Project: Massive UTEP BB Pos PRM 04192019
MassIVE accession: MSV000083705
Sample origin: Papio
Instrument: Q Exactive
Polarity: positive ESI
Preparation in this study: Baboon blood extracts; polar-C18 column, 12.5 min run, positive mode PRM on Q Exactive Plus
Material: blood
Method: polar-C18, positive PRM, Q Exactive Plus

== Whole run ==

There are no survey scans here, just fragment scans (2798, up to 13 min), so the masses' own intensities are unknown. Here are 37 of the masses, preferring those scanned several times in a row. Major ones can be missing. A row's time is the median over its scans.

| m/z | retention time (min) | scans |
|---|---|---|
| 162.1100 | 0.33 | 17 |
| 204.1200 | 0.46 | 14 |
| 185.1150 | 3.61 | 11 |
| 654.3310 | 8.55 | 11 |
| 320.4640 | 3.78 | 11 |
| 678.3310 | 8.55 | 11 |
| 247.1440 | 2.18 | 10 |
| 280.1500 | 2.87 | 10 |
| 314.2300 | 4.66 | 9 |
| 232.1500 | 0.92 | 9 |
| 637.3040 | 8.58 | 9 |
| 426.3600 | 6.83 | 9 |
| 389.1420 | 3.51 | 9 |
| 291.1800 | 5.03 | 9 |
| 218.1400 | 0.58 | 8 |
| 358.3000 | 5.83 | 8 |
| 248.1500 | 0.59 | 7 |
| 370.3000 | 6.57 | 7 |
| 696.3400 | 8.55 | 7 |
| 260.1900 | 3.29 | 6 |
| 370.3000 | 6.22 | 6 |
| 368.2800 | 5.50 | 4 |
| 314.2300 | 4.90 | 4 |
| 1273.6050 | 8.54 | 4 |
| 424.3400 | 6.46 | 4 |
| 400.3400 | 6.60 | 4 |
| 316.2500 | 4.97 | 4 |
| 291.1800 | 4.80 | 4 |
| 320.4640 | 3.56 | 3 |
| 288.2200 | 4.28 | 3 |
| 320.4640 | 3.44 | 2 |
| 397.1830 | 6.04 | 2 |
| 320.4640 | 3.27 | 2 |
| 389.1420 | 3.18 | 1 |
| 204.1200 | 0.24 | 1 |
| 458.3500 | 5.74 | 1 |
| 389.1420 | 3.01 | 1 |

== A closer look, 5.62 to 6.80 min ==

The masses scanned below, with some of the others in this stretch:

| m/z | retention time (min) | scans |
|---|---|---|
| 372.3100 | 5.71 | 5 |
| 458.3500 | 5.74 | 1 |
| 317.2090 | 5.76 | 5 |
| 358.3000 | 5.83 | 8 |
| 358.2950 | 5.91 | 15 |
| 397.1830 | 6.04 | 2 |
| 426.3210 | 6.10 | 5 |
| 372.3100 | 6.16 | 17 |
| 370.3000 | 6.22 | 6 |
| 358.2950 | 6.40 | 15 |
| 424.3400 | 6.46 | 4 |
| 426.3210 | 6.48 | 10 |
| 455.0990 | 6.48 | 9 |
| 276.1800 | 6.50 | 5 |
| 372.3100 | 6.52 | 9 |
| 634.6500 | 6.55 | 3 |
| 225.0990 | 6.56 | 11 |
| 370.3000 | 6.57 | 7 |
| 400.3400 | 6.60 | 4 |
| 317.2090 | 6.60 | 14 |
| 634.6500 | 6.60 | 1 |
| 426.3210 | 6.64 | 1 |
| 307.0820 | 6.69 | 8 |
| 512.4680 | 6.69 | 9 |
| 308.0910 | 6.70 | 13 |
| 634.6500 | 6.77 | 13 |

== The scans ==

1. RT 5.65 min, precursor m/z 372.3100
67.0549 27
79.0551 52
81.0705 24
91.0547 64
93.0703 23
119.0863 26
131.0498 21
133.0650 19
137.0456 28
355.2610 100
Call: Ion formula C21H42NO4+; adduct and structure open. This scan alone may not settle the call.
Peaks:
  67.0549 C5H7+
  79.0551 C6H7+
  81.0705 C6H9+
  91.0547 C7H7+
  93.0703 C7H9+
  119.0863 C9H11+
  131.0498 C9H7O+
  133.0650 C9H9O+

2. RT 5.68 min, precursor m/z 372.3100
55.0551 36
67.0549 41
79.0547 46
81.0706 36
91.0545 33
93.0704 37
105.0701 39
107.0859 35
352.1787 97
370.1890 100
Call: Best ion formula, uncertain: C21H42NO4+.
Peaks:
  55.0551 C4H7+
  67.0549 C5H7+
  79.0547 C6H7+
  81.0706 C6H9+
  91.0545 C7H7+
  93.0704 C7H9+
  105.0701 C8H9+
  107.0859 C8H11+

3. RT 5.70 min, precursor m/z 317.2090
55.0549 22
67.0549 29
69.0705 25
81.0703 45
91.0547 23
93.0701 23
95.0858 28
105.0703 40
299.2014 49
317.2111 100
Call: Ion formula C20H29O3+; adduct and structure open.
Peaks:
  55.0549 C4H7+
  67.0549 C5H7+
  69.0705 C5H9+
  81.0703 C6H9+
  91.0547 C7H7+
  93.0701 C7H9+
  95.0858 C7H11+
  105.0703 C8H9+
  299.2014 C20H27O2+
  317.2111 C20H29O3+ precursor
Ranked candidates:
  prostaglandin J2, CCCCCC(O)C=CC1=C(C=CCCCCC(=O)O)CCC1=O as [M+H-H2O]+ 11%
  CCCCC=CC=CC1=C(C=CCCCCC(=O)O)CCC1=O as [M+H]+ 9%
  something else 80%

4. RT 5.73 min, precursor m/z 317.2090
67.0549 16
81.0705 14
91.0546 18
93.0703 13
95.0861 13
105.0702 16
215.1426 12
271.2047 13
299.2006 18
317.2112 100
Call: Precursor ion composition C20H29O3+; no structure assigned.
Peaks:
  67.0549 C5H7+
  81.0705 C6H9+
  91.0546 C7H7+
  93.0703 C7H9+
  95.0861 C7H11+
  105.0702 C8H9+
  215.1426 C15H19O+
  271.2047 C19H27O+
  299.2006 C20H27O2+
  317.2112 C20H29O3+ precursor

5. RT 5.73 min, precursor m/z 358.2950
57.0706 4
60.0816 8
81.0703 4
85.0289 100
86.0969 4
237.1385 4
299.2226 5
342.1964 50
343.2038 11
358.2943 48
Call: [M+H]+ of CAR 13:0, C20H39NO4 (rule-based lipid annotation).
Peaks:
  60.0816 C3H10N+
  81.0703 C6H9+
  85.0289 C4H5O2+
  299.2226 C17H31O4+
  358.2943 C20H40NO4+ precursor

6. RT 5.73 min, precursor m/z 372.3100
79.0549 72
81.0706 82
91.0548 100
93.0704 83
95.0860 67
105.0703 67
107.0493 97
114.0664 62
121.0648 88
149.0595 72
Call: Ion formula C21H42NO4+; adduct and structure open.
Peaks:
  79.0549 C6H7+
  81.0706 C6H9+
  91.0548 C7H7+
  93.0704 C7H9+
  95.0860 C7H11+
  105.0703 C8H9+
  107.0493 C7H7O+
  121.0648 C8H9O+
  149.0595 C9H9O2+

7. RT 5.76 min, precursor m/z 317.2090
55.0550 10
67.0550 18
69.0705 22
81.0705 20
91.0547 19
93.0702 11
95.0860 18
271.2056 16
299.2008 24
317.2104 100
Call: Ion formula C20H29O3+; adduct and structure open.
Peaks:
  55.0550 C4H7+
  67.0550 C5H7+
  69.0705 C5H9+
  81.0705 C6H9+
  91.0547 C7H7+
  93.0702 C7H9+
  95.0860 C7H11+
  271.2056 C19H27O+
  299.2008 C20H27O2+
  317.2104 C20H29O3+ precursor

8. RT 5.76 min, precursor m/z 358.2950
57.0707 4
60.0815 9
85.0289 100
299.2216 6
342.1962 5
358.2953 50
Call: Level 3: CAR 13:0 | C20H39NO4 | [M+H]+.
Peaks:
  60.0815 C3H10N+
  85.0289 C4H5O2+
  299.2216 C17H31O4+
  358.2953 C20H40NO4+ precursor

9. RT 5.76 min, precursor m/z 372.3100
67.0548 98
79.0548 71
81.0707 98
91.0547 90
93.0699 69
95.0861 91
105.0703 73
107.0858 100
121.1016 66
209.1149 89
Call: Ion formula C21H42NO4+; adduct and structure open.
Peaks:
  67.0548 C5H7+
  79.0548 C6H7+
  81.0707 C6H9+
  91.0547 C7H7+
  93.0699 C7H9+
  95.0861 C7H11+
  105.0703 C8H9+
  107.0858 C8H11+
  121.1016 C9H13+

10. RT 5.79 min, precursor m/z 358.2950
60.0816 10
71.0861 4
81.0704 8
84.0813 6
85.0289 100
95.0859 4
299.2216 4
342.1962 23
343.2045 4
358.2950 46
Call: Level 3: CAR 13:0 | C20H39NO4 | [M+H]+. The spectrum gives chain length, not branching or attachment site.
Peaks:
  60.0816 C3H10N+
  81.0704 C6H9+
  84.0813 C5H10N+
  85.0289 C4H5O2+
  299.2216 C17H31O4+
  358.2950 C20H40NO4+ precursor

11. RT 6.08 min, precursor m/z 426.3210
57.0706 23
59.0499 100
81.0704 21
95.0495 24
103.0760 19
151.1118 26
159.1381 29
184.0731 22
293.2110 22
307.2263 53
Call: Likely formula C24H40O5 ([M+NH4]+, ion C24H44NO5+). Likely class: Fatty Acyls.
Peaks:
  57.0706 C4H9+
  59.0499 C3H7O+
  81.0704 C6H9+
  95.0495 C6H7O+
  103.0760 C5H11O2+
  151.1118 C10H15O+
  159.1381 C9H19O2+
  293.2110 C18H29O3+
  307.2263 C19H31O3+

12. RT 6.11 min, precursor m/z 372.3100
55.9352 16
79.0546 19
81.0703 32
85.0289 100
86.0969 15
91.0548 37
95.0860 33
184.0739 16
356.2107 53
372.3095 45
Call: Ion formula C21H42NO4+; adduct and structure open. Likely class: Fatty Acyls.
Peaks:
  79.0546 C6H7+
  81.0703 C6H9+
  85.0289 C4H5O2+
  86.0969 C5H12N+
  91.0548 C7H7+
  95.0860 C7H11+
  372.3095 C21H42NO4+ precursor

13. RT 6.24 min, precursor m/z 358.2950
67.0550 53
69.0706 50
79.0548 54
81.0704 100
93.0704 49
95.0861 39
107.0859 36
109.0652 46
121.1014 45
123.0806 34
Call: Level 3: related to the [M+NH4]+ ion of 14-hydroxy-14-(hydroxymethyl)-5,9-dimethyltetracyclo[11.2.1.0,.0,]hexadecane-5-carboxylic acid, CC1(C(=O)O)CCCC2(C)C3CCC4CC3(CCC12)CC4(O)CO, with +H4 (+4.0313 Da). Ion C20H40NO4+, neutral C20H36O4. The scaffold is a hypothesis.
Peaks:
  67.0550 C5H7+
  69.0706 C5H9+
  79.0548 C6H7+
  81.0704 C6H9+
  93.0704 C7H9+
  95.0861 C7H11+
  107.0859 C8H11+
  109.0652 C7H9O+
  121.1014 C9H13+
  123.0806 C8H11O+

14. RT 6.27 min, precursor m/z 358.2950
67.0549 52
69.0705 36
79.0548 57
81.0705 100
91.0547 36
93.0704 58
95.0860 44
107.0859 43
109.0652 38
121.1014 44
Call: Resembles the [M+NH4]+ spectrum of 14-hydroxy-14-(hydroxymethyl)-5,9-dimethyltetracyclo[11.2.1.0,.0,]hexadecane-5-carboxylic acid (CC1(C(=O)O)CCCC2(C)C3CCC4CC3(CCC12)CC4(O)CO, m/z 354.2639); the precursor differs by +H4. That gives C20H36O4 ([M+NH4]+). Likely change: four more hydrogens. Treat the relationship as a lead only.
Peaks:
  67.0549 C5H7+
  69.0705 C5H9+
  79.0548 C6H7+
  81.0705 C6H9+
  91.0547 C7H7+
  93.0704 C7H9+
  95.0860 C7H11+
  107.0859 C8H11+
  109.0652 C7H9O+
  121.1014 C9H13+

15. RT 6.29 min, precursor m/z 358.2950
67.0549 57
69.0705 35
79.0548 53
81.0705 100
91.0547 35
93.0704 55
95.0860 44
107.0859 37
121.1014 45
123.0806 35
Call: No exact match. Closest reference: 14-hydroxy-14-(hydroxymethyl)-5,9-dimethyltetracyclo[11.2.1.0,.0,]hexadecane-5-carboxylic acid, CC1(C(=O)O)CCCC2(C)C3CCC4CC3(CCC12)CC4(O)CO ([M+NH4]+ 354.2639), shifted by +4.0313 (+H4). Likely C20H36O4, observed as [M+NH4]+. Reads as four more hydrogens. Treat the relationship as a lead only.
Peaks:
  67.0549 C5H7+
  69.0705 C5H9+
  79.0548 C6H7+
  81.0705 C6H9+
  91.0547 C7H7+
  93.0704 C7H9+
  95.0860 C7H11+
  107.0859 C8H11+
  121.1014 C9H13+
  123.0806 C8H11O+

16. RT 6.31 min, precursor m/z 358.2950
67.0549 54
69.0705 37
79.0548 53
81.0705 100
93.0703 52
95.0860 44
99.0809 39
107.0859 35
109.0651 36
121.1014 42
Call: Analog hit: 14-hydroxy-14-(hydroxymethyl)-5,9-dimethyltetracyclo[11.2.1.0,.0,]hexadecane-5-carboxylic acid | CC1(C(=O)O)CCCC2(C)C3CCC4CC3(CCC12)CC4(O)CO | [M+NH4]+ | delta +4.0313 | +H4. Ion C20H40NO4+, neutral C20H36O4. The link is tentative.
Peaks:
  67.0549 C5H7+
  69.0705 C5H9+
  79.0548 C6H7+
  81.0705 C6H9+
  93.0703 C7H9+
  95.0860 C7H11+
  99.0809 C6H11O+
  107.0859 C8H11+
  109.0651 C7H9O+
  121.1014 C9H13+

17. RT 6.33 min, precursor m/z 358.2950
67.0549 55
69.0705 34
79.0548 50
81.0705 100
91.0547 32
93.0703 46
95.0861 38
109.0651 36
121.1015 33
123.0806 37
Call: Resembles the [M+NH4]+ spectrum of 14-hydroxy-14-(hydroxymethyl)-5,9-dimethyltetracyclo[11.2.1.0,.0,]hexadecane-5-carboxylic acid (CC1(C(=O)O)CCCC2(C)C3CCC4CC3(CCC12)CC4(O)CO, m/z 354.2639); the precursor differs by +H4. That gives C20H36O4 ([M+NH4]+). The formula is firmer than the structure.
Peaks:
  67.0549 C5H7+
  69.0705 C5H9+
  79.0548 C6H7+
  81.0705 C6H9+
  91.0547 C7H7+
  93.0703 C7H9+
  95.0861 C7H11+
  109.0651 C7H9O+
  121.1015 C9H13+
  123.0806 C8H11O+

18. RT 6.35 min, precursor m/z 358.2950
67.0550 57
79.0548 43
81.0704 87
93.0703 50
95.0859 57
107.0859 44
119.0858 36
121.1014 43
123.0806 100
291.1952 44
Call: Ion formula C20H40NO4+; adduct and structure open.
Peaks:
  67.0550 C5H7+
  79.0548 C6H7+
  81.0704 C6H9+
  93.0703 C7H9+
  95.0859 C7H11+
  107.0859 C8H11+
  119.0858 C9H11+
  121.1014 C9H13+
  123.0806 C8H11O+

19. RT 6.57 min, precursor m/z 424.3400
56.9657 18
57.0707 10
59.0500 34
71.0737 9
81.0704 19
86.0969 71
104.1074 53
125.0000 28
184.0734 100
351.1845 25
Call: By mass alone: 104.1074 C5H14NO+, 86.0969 C5H12N+, 81.0704 C6H9+, 59.0500 C3H7O+, 57.0707 C4H9+. No formula scored well. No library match.

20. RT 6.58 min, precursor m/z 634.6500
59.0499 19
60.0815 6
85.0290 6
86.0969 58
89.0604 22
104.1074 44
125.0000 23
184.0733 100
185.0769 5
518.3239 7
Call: By mass alone: 104.1074 C5H14NO+, 89.0604 C4H9O2+, 86.0969 C5H12N+, 85.0290 C4H5O2+, 60.0815 C3H10N+, 59.0499 C3H7O+. No formula scored well. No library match.

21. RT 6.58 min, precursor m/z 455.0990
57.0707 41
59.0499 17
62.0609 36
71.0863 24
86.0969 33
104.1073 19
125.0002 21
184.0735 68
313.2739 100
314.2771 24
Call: By mass alone: 104.1073 C5H14NO+, 86.0969 C5H12N+, 71.0863 C5H11+, 62.0609 C2H8NO+, 59.0499 C3H7O+, 57.0707 C4H9+. No formula scored well. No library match.

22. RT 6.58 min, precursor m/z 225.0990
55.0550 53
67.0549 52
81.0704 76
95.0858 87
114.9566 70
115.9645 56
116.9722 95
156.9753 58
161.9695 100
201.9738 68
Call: Likely inorganic or metal-containing ion. This scan alone may not settle the call.

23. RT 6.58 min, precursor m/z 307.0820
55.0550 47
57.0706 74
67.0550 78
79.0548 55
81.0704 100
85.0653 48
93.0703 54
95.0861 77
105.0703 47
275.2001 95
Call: By mass alone: 105.0703 C8H9+, 95.0861 C7H11+, 93.0703 C7H9+, 81.0704 C6H9+, 79.0548 C6H7+, 67.0550 C5H7+, 57.0706 C4H9+, 55.0550 C4H7+. No formula scored well. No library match.

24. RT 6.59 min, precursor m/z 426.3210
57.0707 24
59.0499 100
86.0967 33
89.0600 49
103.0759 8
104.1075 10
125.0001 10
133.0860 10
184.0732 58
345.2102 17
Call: By mass alone: 104.1075 C5H14NO+, 89.0600 C4H9O2+, 86.0967 C5H12N+, 59.0499 C3H7O+, 57.0707 C4H9+. No formula scored well. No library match.

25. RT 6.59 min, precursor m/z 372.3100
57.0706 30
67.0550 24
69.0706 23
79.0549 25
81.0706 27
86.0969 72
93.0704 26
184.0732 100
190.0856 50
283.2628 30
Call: By mass alone: 93.0704 C7H9+, 86.0969 C5H12N+, 81.0706 C6H9+, 79.0549 C6H7+, 69.0706 C5H9+, 67.0550 C5H7+, 57.0706 C4H9+. No formula scored well. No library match.

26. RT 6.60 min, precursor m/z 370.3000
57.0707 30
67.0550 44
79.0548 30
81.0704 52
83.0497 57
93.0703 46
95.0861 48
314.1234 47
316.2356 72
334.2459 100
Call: By mass alone: 95.0861 C7H11+, 93.0703 C7H9+, 81.0704 C6H9+, 79.0548 C6H7+, 67.0550 C5H7+, 57.0707 C4H9+. No formula scored well. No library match.

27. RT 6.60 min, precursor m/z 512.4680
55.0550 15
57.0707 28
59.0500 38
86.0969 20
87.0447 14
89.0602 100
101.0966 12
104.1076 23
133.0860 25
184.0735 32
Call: By mass alone: 104.1076 C5H14NO+, 89.0602 C4H9O2+, 87.0447 C4H7O2+, 86.0969 C5H12N+, 59.0500 C3H7O+, 57.0707 C4H9+, 55.0550 C4H7+. No formula scored well. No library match.

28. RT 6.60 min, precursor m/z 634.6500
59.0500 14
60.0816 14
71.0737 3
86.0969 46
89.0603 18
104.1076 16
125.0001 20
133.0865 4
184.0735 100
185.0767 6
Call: By mass alone: 104.1076 C5H14NO+, 89.0603 C4H9O2+, 86.0969 C5H12N+, 60.0816 C3H10N+, 59.0500 C3H7O+. No formula scored well. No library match.

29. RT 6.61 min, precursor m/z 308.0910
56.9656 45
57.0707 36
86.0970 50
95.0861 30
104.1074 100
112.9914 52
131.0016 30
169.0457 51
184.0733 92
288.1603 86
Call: By mass alone: 104.1074 C5H14NO+, 95.0861 C7H11+, 86.0970 C5H12N+, 57.0707 C4H9+. No formula scored well. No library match.

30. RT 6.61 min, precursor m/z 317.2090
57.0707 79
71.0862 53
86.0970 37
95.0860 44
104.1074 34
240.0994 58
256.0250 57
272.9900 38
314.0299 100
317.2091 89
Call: By mass alone: 104.1074 C5H14NO+, 95.0860 C7H11+, 86.0970 C5H12N+, 71.0862 C5H11+, 57.0707 C4H9+. No formula scored well. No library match.

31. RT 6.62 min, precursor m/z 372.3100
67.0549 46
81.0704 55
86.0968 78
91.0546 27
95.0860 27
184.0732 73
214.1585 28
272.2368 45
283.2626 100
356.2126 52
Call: By mass alone: 95.0860 C7H11+, 91.0546 C7H7+, 86.0968 C5H12N+, 81.0704 C6H9+, 67.0549 C5H7+. No formula scored well. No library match.

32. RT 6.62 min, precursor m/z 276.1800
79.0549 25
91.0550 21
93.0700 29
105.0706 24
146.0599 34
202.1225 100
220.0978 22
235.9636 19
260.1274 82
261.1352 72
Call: Best ion formula, uncertain: C13H26NO5+. This scan alone may not settle the call.

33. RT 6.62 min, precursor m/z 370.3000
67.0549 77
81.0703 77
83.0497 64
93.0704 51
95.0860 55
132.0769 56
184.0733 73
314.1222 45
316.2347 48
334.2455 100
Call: By mass alone: 95.0860 C7H11+, 93.0704 C7H9+, 81.0703 C6H9+, 67.0549 C5H7+. No formula scored well. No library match.

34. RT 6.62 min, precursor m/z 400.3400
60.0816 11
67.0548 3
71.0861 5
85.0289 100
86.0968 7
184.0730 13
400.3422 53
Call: Lipid: CAR 16:0 (C23H45NO4, [M+H]+).
Peaks:
  60.0816 C3H10N+
  71.0861 C5H11+
  85.0289 C4H5O2+
  86.0968 C5H12N+
  400.3422 C23H46NO4+ precursor

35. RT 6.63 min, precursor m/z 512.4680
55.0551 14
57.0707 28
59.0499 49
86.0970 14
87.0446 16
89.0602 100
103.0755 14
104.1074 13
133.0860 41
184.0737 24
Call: By mass alone: 104.1074 C5H14NO+, 89.0602 C4H9O2+, 87.0446 C4H7O2+, 86.0970 C5H12N+, 59.0499 C3H7O+, 57.0707 C4H9+, 55.0551 C4H7+. No formula scored well. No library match.

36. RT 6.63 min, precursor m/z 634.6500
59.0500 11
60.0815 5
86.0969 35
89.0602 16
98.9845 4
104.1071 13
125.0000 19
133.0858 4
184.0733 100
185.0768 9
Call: By mass alone: 104.1071 C5H14NO+, 89.0602 C4H9O2+, 86.0969 C5H12N+, 59.0500 C3H7O+. No formula scored well. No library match.

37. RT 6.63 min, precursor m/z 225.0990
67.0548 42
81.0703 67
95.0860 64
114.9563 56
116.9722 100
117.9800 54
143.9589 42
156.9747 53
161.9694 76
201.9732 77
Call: Likely inorganic or metal-containing ion. This scan alone may not settle the call.

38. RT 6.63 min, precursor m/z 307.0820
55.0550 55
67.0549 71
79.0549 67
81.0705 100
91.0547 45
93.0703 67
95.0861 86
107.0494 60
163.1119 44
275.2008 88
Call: By mass alone: 95.0861 C7H11+, 93.0703 C7H9+, 91.0547 C7H7+, 81.0705 C6H9+, 79.0549 C6H7+, 67.0549 C5H7+, 55.0550 C4H7+. No formula scored well. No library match.

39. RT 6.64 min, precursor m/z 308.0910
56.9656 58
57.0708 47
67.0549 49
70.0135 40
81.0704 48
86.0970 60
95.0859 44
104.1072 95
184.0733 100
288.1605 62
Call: By mass alone: 104.1072 C5H14NO+, 95.0859 C7H11+, 86.0970 C5H12N+, 81.0704 C6H9+, 67.0549 C5H7+, 57.0708 C4H9+. No formula scored well. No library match.

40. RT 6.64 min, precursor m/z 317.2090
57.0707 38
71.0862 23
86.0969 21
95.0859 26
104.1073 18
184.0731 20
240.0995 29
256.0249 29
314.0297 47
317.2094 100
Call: By mass alone: 104.1073 C5H14NO+, 95.0859 C7H11+, 86.0969 C5H12N+, 71.0862 C5H11+, 57.0707 C4H9+. No formula scored well. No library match.

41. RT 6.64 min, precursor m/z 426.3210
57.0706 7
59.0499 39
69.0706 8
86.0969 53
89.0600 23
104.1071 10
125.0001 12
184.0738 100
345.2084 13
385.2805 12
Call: By mass alone: 104.1071 C5H14NO+, 89.0600 C4H9O2+, 86.0969 C5H12N+, 69.0706 C5H9+, 59.0499 C3H7O+, 57.0706 C4H9+. No formula scored well. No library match.

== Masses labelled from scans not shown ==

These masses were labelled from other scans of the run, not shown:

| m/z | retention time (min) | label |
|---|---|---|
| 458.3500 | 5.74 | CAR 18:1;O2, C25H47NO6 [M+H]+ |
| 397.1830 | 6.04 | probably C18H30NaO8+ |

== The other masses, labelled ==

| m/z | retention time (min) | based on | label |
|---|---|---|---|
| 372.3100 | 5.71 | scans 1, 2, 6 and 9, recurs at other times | probably C21H42NO4+ (perhaps background, or a peak's tail) |
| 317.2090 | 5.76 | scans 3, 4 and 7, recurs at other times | C20H29O3+ (perhaps background, or a peak's tail) |
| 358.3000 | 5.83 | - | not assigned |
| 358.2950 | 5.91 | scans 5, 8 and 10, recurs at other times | CAR 13:0, C20H39NO4 [M+H]+ (perhaps background, or a peak's tail) |
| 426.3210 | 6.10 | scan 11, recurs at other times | probably C24H40O5 [M+NH4]+ (perhaps background, or a peak's tail) |
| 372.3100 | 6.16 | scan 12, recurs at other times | C21H42NO4+ (perhaps background, or a peak's tail) |
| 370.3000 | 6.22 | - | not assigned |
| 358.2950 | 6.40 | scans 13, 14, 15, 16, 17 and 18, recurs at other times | probably C20H36O4 [M+NH4]+ (perhaps background, or a peak's tail) |
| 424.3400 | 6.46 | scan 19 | not assigned |
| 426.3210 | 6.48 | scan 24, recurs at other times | not assigned (perhaps background, or a peak's tail) |
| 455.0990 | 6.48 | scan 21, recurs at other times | not assigned (perhaps background, or a peak's tail) |
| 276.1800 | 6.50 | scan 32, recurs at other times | tentatively C13H26NO5+ (perhaps background, or a peak's tail) |
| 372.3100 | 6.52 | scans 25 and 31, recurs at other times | not assigned (perhaps background, or a peak's tail) |
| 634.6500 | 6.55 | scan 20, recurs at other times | not assigned (perhaps background, or a peak's tail) |
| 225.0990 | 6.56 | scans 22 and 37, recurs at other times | probably an inorganic or metal-containing ion (perhaps background, or a peak's tail) |
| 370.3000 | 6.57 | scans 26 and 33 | not assigned |
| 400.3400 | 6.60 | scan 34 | CAR 16:0, C23H45NO4 [M+H]+ |
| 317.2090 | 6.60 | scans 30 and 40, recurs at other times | not assigned (perhaps background, or a peak's tail) |
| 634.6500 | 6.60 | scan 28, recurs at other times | not assigned (perhaps background, or a peak's tail) |
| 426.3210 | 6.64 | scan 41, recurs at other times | not assigned (perhaps background, or a peak's tail) |
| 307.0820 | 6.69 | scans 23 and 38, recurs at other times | not assigned (perhaps background, or a peak's tail) |
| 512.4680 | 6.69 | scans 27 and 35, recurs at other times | not assigned (perhaps background, or a peak's tail) |
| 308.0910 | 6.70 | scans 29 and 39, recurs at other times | not assigned (perhaps background, or a peak's tail) |
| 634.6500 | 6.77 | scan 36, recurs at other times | not assigned (perhaps background, or a peak's tail) |